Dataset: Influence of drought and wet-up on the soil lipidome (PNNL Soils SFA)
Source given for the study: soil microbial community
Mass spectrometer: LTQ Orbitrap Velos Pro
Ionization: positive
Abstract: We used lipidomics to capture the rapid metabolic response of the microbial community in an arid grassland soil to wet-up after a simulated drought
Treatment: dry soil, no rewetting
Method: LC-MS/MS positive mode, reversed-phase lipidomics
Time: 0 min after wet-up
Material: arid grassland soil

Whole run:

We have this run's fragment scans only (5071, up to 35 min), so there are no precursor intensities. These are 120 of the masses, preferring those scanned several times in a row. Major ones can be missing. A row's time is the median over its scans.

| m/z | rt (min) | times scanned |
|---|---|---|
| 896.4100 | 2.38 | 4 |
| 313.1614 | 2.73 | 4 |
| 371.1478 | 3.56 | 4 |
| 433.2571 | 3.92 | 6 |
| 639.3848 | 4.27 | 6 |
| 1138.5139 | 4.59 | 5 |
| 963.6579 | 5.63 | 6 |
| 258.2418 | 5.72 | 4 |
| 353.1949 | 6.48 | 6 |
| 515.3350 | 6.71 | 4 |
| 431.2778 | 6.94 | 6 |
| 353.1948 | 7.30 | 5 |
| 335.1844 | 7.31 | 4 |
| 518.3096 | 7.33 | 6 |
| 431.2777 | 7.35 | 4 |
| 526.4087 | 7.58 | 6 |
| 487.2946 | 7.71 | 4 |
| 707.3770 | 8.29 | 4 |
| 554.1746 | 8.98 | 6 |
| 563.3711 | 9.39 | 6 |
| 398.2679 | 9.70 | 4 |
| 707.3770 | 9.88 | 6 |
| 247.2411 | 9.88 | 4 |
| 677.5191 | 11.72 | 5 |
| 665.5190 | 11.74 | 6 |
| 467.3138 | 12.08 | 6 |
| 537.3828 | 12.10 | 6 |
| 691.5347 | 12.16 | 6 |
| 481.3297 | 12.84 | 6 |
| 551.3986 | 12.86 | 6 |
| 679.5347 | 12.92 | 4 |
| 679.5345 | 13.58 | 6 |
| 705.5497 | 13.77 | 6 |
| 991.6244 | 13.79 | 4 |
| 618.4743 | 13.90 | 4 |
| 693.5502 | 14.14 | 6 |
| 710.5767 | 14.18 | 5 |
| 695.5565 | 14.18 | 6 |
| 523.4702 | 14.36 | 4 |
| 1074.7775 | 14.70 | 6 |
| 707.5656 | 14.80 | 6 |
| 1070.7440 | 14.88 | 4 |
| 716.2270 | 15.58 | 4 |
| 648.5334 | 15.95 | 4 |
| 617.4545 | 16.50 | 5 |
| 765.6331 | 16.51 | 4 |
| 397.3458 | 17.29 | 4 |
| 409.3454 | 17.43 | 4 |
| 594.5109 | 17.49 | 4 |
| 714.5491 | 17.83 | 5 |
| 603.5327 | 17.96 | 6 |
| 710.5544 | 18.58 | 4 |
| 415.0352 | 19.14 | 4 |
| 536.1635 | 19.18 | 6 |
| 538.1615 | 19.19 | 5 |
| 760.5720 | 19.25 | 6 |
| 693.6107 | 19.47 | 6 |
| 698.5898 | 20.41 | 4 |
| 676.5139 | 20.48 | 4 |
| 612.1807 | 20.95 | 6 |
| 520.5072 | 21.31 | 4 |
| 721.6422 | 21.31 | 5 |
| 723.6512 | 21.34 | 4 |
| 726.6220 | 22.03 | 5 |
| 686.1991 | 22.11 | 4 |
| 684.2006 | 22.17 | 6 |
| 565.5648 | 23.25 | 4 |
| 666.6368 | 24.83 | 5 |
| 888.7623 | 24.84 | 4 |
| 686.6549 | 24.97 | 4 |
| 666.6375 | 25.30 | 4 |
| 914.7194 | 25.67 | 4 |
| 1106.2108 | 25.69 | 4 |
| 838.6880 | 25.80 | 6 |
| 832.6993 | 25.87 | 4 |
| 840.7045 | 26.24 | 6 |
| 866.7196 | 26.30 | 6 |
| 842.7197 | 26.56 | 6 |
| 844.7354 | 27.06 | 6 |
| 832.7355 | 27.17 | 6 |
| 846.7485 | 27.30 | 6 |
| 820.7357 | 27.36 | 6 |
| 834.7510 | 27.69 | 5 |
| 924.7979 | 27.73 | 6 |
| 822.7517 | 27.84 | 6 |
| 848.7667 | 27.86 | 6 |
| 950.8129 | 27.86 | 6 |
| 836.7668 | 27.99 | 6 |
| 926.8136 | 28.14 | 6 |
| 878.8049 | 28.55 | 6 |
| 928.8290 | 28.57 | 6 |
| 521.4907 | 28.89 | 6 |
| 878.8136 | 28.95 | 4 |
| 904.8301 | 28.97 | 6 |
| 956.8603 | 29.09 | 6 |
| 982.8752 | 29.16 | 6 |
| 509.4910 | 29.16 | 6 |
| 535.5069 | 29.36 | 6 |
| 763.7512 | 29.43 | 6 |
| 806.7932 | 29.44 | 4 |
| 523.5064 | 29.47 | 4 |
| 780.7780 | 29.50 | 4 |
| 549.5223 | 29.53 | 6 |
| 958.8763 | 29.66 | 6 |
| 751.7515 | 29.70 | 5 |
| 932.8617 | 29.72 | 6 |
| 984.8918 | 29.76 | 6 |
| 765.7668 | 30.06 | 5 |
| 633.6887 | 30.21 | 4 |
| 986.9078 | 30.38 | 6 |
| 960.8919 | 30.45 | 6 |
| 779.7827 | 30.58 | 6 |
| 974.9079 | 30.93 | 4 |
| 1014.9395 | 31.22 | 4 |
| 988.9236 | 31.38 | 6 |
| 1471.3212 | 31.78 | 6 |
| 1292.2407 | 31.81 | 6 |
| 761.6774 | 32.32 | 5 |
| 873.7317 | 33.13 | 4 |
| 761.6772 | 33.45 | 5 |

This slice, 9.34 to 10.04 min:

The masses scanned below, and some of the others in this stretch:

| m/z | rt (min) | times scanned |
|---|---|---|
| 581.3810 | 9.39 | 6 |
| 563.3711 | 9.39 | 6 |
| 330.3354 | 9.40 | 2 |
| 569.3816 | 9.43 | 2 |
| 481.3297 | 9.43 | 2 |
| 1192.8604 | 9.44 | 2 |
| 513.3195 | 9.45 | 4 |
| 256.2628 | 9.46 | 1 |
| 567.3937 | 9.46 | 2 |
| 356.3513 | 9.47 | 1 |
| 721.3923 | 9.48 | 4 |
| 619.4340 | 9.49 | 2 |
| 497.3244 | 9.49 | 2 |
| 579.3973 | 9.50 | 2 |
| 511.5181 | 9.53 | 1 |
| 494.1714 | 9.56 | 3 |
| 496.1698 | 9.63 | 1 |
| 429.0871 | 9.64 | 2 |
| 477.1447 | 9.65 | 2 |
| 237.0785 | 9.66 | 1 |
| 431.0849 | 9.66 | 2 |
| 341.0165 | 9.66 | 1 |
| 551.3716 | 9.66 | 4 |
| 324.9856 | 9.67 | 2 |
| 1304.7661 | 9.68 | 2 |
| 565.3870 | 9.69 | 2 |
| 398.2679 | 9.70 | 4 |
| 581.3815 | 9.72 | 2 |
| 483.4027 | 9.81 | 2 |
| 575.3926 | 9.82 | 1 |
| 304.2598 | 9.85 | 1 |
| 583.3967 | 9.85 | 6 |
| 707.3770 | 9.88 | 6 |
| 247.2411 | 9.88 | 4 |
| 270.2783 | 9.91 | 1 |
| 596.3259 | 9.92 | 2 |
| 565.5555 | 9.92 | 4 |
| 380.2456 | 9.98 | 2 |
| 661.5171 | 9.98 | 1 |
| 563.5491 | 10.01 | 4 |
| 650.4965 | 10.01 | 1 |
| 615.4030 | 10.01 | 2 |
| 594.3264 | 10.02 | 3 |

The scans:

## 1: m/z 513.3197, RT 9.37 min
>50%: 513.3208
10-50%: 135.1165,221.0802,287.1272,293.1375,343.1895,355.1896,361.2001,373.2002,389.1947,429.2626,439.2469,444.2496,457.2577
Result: The ion is C31H45O6+. Confidence 0.99.
Peak assignments: m/z 135.1165 C10H15+; m/z 221.0802 C12H13O4+; m/z 287.1272 C17H19O4+; m/z 293.1375 C16H21O5+; m/z 343.1895 C21H27O4+; m/z 355.1896 C22H27O4+; m/z 361.2001 C21H29O5+; m/z 373.2002 C22H29O5+; m/z 389.1947 C22H29O6+; m/z 429.2626 C26H37O5+ (C5H8O lost); m/z 439.2469 C27H35O5+ (C4H10O lost); m/z 444.2496 C26H36O6+•; m/z 457.2577 C27H37O6+ (C4H8 lost); m/z 513.3208 precursor

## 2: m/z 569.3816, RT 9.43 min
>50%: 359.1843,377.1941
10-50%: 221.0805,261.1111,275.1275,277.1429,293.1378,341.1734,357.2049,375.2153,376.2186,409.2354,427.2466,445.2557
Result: Ion C35H53O6+, likely [M+H]+ of C35H52O6; structure open. Confidence 0.91.
Peak assignments: m/z 221.0805 C12H13O4+; m/z 261.1111 C15H17O4+; m/z 275.1275 C16H19O4+; m/z 277.1429 C16H21O4+; m/z 293.1378 C16H21O5+; m/z 341.1734 C21H25O4+; m/z 357.2049 C22H29O4+; m/z 359.1843 C21H27O5+; m/z 375.2153 C22H31O5+; m/z 377.1941 C21H29O6+; m/z 409.2354 C26H33O4+; m/z 427.2466 C26H35O5+; m/z 445.2557 C26H37O6+

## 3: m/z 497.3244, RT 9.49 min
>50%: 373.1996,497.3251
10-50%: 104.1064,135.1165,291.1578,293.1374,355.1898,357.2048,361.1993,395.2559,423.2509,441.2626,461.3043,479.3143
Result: The ion is C31H45O5+. Confidence 0.92.
Peak assignments: m/z 135.1165 C10H15+; m/z 291.1578 C17H23O4+; m/z 293.1374 C16H21O5+; m/z 355.1898 C22H27O4+; m/z 357.2048 C22H29O4+; m/z 361.1993 C21H29O5+; m/z 373.1996 C22H29O5+; m/z 395.2559 C26H35O3+; m/z 423.2509 C27H35O4+ (C4H10O lost); m/z 441.2626 C27H37O5+ (C4H8 lost); m/z 461.3043 C31H41O3+ (2 H2O lost); m/z 479.3143 C31H43O4+ (H2O lost); m/z 497.3251 precursor

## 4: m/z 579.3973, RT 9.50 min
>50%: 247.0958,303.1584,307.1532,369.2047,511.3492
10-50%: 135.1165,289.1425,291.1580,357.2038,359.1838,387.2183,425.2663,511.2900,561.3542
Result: Fragments with one fitting formula: 135.1165 C10H15+.

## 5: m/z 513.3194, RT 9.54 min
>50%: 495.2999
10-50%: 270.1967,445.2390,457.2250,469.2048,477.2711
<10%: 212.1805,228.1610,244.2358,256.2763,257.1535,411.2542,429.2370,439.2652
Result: The ion is C31H45O6+. This scan alone may not settle the call. Some main peaks are unassigned, so the spectrum may be mixed.

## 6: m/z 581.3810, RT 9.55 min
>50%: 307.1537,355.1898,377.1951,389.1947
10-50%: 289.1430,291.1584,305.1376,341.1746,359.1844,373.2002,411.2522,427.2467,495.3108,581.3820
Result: Tentative composition C36H53O6+. Confidence 0.88.
Peak assignments: m/z 289.1430 C17H21O4+; m/z 291.1584 C17H23O4+; m/z 305.1376 C17H21O5+; m/z 307.1537 C17H23O5+; m/z 341.1746 C21H25O4+; m/z 355.1898 C22H27O4+; m/z 359.1844 C21H27O5+; m/z 373.2002 C22H29O5+; m/z 377.1951 C21H29O6+; m/z 389.1947 C22H29O6+; m/z 411.2522 C26H35O4+; m/z 427.2467 C26H35O5+; m/z 495.3108 C31H43O5+ (C5H10O lost); m/z 581.3820 precursor

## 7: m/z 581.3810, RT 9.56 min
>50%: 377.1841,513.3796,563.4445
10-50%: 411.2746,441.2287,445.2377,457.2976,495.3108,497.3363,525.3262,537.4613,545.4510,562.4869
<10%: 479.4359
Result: Tentative composition C36H53O6+. This scan alone may not settle the call. Some main peaks are unassigned, so the spectrum may be mixed.

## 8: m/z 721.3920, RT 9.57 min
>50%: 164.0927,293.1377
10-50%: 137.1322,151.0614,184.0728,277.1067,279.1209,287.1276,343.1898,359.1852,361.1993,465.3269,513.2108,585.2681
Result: Fragments with one fitting formula: 137.1322 C10H17+.

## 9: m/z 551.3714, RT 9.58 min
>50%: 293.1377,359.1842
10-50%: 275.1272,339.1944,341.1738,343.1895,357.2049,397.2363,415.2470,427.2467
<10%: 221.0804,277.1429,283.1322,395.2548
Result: Ion C35H51O5+, likely [M+H]+ of C35H50O5; structure open. Confidence 0.72.
Peak assignments: m/z 221.0804 C12H13O4+; m/z 275.1272 C16H19O4+; m/z 277.1429 C16H21O4+; m/z 283.1322 C18H19O3+; m/z 293.1377 C16H21O5+; m/z 339.1944 C22H27O3+; m/z 341.1738 C21H25O4+; m/z 343.1895 C21H27O4+; m/z 357.2049 C22H29O4+; m/z 359.1842 C21H27O5+; m/z 395.2548 C26H35O3+; m/z 397.2363 C25H33O4+; m/z 415.2470 C25H35O5+; m/z 427.2467 C26H35O5+

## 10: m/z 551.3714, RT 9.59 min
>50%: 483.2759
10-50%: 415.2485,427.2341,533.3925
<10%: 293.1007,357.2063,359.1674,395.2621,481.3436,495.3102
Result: Tentative composition C35H51O5+. This scan alone may not settle the call. Some main peaks are unassigned, so the spectrum may be mixed.

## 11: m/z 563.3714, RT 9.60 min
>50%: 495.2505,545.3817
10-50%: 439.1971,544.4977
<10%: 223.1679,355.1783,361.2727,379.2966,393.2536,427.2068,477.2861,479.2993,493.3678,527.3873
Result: Tentative composition C36H51O5+. Another ion of the same compound would help confirm this. Some main peaks are unassigned, so the spectrum may be mixed.

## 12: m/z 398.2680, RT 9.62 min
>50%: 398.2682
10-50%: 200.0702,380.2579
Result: Ion C25H36NO3+, likely [M+H]+ of C25H35NO3; structure open. Confidence 0.98.
Peak assignments: m/z 200.0702 C12H10NO2+; m/z 380.2579 C25H34NO2+ (H2O lost); m/z 398.2682 precursor

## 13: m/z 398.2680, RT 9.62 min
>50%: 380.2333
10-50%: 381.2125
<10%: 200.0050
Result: Tentative composition C25H36NO3+. Confidence 0.52.
Peak assignments: m/z 380.2333 C25H32O3+•

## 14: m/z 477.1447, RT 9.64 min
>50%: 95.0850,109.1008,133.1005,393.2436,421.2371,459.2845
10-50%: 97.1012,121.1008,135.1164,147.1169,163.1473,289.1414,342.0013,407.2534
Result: Fragments with one fitting formula: 163.1473 C12H19+, 147.1169 C11H15+, 135.1164 C10H15+, 133.1005 C10H13+, 121.1008 C9H13+, 109.1008 C8H13+, 97.1012 C7H13+, 95.0850 C7H11+.

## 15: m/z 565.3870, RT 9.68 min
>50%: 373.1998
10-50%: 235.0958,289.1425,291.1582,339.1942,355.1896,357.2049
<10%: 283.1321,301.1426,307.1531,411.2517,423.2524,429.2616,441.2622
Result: Tentative composition C36H53O5+. Confidence 0.88. Class: Prenol lipids.
Peak assignments: m/z 235.0958 C13H15O4+; m/z 283.1321 C18H19O3+; m/z 289.1425 C17H21O4+; m/z 291.1582 C17H23O4+; m/z 301.1426 C18H21O4+; m/z 307.1531 C17H23O5+; m/z 339.1942 C22H27O3+; m/z 355.1896 C22H27O4+; m/z 357.2049 C22H29O4+; m/z 373.1998 C22H29O5+; m/z 411.2517 C26H35O4+; m/z 423.2524 C27H35O4+; m/z 429.2616 C26H37O5+; m/z 441.2622 C27H37O5+

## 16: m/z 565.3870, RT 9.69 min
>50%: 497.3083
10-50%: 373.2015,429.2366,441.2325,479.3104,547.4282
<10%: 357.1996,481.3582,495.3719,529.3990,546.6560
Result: Tentative composition C36H53O5+. This scan alone may not settle the call. Some main peaks are unassigned, so the spectrum may be mixed.

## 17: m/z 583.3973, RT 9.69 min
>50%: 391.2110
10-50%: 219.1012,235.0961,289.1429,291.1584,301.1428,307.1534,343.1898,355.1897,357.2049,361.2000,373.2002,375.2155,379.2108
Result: Ion C36H55O6+, likely [M+H]+ of C36H54O6; structure open. Confidence 0.91.
Peak assignments: m/z 219.1012 C13H15O3+; m/z 235.0961 C13H15O4+; m/z 289.1429 C17H21O4+; m/z 291.1584 C17H23O4+; m/z 301.1428 C18H21O4+; m/z 307.1534 C17H23O5+; m/z 343.1898 C21H27O4+; m/z 355.1897 C22H27O4+; m/z 357.2049 C22H29O4+; m/z 361.2000 C21H29O5+; m/z 373.2002 C22H29O5+; m/z 375.2155 C22H31O5+; m/z 379.2108 C21H31O6+; m/z 391.2110 C22H31O6+

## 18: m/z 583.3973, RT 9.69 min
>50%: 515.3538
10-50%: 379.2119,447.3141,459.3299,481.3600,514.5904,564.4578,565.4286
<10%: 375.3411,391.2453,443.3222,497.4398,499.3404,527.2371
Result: The ion is C36H55O6+. This scan alone may not settle the call.

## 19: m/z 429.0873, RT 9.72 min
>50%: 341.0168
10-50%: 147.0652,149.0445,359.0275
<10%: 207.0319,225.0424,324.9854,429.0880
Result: Likely siloxane background ion. Confidence 0.95.

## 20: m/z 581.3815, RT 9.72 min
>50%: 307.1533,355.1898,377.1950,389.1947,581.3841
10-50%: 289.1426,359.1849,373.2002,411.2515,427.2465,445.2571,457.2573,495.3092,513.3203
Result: Tentative composition C36H53O6+. Confidence 0.88.
Peak assignments: m/z 289.1426 C17H21O4+; m/z 307.1533 C17H23O5+; m/z 355.1898 C22H27O4+; m/z 359.1849 C21H27O5+; m/z 373.2002 C22H29O5+; m/z 377.1950 C21H29O6+; m/z 389.1947 C22H29O6+; m/z 411.2515 C26H35O4+; m/z 427.2465 C26H35O5+; m/z 445.2571 C26H37O6+; m/z 457.2573 C27H37O6+; m/z 495.3092 C31H43O5+ (C5H10O lost); m/z 513.3203 C31H45O6+ (C5H8 lost); m/z 581.3841 precursor

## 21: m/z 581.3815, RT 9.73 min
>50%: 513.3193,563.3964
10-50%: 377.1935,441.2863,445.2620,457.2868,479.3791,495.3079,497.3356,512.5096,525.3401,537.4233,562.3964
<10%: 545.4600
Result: Tentative composition C36H53O6+. This scan alone may not settle the call.

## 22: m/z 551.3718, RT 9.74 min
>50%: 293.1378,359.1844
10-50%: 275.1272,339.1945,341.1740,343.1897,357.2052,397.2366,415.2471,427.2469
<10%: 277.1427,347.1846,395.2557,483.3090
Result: Tentative composition C35H51O5+. Confidence 0.76. Class: Prenol lipids.
Peak assignments: m/z 275.1272 C16H19O4+; m/z 277.1427 C16H21O4+; m/z 293.1378 C16H21O5+; m/z 339.1945 C22H27O3+; m/z 341.1740 C21H25O4+; m/z 343.1897 C21H27O4+; m/z 347.1846 C20H27O5+; m/z 357.2052 C22H29O4+; m/z 359.1844 C21H27O5+; m/z 395.2557 C26H35O3+; m/z 397.2366 C25H33O4+; m/z 415.2471 C25H35O5+; m/z 427.2469 C26H35O5+; m/z 483.3090 C30H43O5+ (C5H8 lost)

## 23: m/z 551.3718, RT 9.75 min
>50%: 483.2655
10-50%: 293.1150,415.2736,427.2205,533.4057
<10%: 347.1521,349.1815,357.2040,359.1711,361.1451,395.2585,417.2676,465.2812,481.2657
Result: Tentative composition C35H51O5+. This scan alone may not settle the call. Some main peaks are unassigned, so the spectrum may be mixed.

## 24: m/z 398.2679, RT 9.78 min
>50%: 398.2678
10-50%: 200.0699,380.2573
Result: Ion C25H36NO3+, likely [M+H]+ of C25H35NO3; structure open. Confidence 0.98.
Peak assignments: m/z 200.0699 C12H10NO2+; m/z 380.2573 C25H34NO2+ (H2O lost); m/z 398.2678 precursor

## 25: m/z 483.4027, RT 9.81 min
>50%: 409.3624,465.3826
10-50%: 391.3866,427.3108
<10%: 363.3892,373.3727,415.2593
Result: Tentative composition C29H55O5+. This scan alone may not settle the call. Some main peaks are unassigned, so the spectrum may be mixed.

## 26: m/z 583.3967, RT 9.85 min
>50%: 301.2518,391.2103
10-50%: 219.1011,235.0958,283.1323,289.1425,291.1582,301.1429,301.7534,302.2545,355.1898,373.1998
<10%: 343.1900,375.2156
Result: Ion C36H55O6+, likely [M+H]+ of C36H54O6; structure open. This scan alone may not settle the call. Confidence 0.80.
Peak assignments: m/z 219.1011 C13H15O3+; m/z 235.0958 C13H15O4+; m/z 283.1323 C18H19O3+; m/z 289.1425 C17H21O4+; m/z 291.1582 C17H23O4+; m/z 301.1429 C18H21O4+; m/z 301.2518 C21H33O+; m/z 343.1900 C21H27O4+; m/z 355.1898 C22H27O4+; m/z 373.1998 C22H29O5+; m/z 375.2156 C22H31O5+; m/z 391.2103 C22H31O6+

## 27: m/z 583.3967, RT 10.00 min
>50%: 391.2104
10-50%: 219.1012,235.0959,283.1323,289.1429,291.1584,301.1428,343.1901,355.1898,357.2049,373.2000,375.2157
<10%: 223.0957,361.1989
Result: Ion C36H55O6+, likely [M+H]+ of C36H54O6; structure open. Confidence 0.91.
Peak assignments: m/z 219.1012 C13H15O3+; m/z 223.0957 C12H15O4+; m/z 235.0959 C13H15O4+; m/z 283.1323 C18H19O3+; m/z 289.1429 C17H21O4+; m/z 291.1584 C17H23O4+; m/z 301.1428 C18H21O4+; m/z 343.1901 C21H27O4+; m/z 355.1898 C22H27O4+; m/z 357.2049 C22H29O4+; m/z 361.1989 C21H29O5+; m/z 373.2000 C22H29O5+; m/z 375.2157 C22H31O5+; m/z 391.2104 C22H31O6+

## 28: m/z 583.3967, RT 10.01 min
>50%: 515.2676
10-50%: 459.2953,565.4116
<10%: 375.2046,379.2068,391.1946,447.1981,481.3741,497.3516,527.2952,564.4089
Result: The ion is C36H55O6+. This scan alone may not settle the call. Some main peaks are unassigned, so the spectrum may be mixed.

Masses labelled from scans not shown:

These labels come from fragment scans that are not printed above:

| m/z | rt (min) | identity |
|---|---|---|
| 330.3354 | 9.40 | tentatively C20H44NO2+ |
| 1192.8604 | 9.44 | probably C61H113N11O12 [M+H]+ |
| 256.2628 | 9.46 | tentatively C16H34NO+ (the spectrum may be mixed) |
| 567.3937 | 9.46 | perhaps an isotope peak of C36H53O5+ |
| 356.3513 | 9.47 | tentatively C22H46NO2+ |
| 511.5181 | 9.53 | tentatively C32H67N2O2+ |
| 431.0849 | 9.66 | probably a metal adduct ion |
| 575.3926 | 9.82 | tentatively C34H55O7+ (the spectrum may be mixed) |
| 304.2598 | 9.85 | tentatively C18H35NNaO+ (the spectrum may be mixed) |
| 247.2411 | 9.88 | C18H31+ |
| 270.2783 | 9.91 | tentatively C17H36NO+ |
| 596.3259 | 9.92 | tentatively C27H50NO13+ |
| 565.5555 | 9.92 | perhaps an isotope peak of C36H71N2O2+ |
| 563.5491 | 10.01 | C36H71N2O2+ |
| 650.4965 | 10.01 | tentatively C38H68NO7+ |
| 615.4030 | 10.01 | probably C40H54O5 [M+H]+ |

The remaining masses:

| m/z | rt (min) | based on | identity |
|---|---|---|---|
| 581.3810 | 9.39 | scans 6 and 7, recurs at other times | tentatively C36H53O6+ (perhaps background, or a peak's tail) |
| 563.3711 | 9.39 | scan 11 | tentatively C36H51O5+ (the spectrum may be mixed) |
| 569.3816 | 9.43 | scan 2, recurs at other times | probably C35H52O6 [M+H]+ (perhaps background, or a peak's tail) |
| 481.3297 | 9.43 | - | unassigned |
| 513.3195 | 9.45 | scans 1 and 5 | C31H45O6+ |
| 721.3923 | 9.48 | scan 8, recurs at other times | unassigned (perhaps background, or a peak's tail) |
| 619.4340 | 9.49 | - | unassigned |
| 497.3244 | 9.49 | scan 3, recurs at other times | C31H45O5+ (perhaps background, or a peak's tail) |
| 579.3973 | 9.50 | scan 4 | unassigned |
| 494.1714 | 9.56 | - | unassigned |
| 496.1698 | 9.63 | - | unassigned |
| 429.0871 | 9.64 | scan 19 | probably a siloxane background ion |
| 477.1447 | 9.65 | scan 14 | unassigned |
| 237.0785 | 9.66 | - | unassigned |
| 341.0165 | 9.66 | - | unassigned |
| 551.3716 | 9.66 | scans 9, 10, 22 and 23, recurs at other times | probably C35H50O5 [M+H]+ (perhaps background, or a peak's tail) |
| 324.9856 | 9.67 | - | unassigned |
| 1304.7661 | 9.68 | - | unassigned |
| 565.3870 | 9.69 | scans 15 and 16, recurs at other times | tentatively C36H53O5+ (perhaps background, or a peak's tail) |
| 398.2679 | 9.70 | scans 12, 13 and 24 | probably C25H35NO3 [M+H]+ |
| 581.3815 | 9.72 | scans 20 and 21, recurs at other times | tentatively C36H53O6+ (perhaps background, or a peak's tail) |
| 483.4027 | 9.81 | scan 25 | tentatively C29H55O5+ (the spectrum may be mixed) |
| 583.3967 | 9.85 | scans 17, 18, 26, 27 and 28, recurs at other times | probably C36H54O6 [M+H]+ (perhaps background, or a peak's tail) |
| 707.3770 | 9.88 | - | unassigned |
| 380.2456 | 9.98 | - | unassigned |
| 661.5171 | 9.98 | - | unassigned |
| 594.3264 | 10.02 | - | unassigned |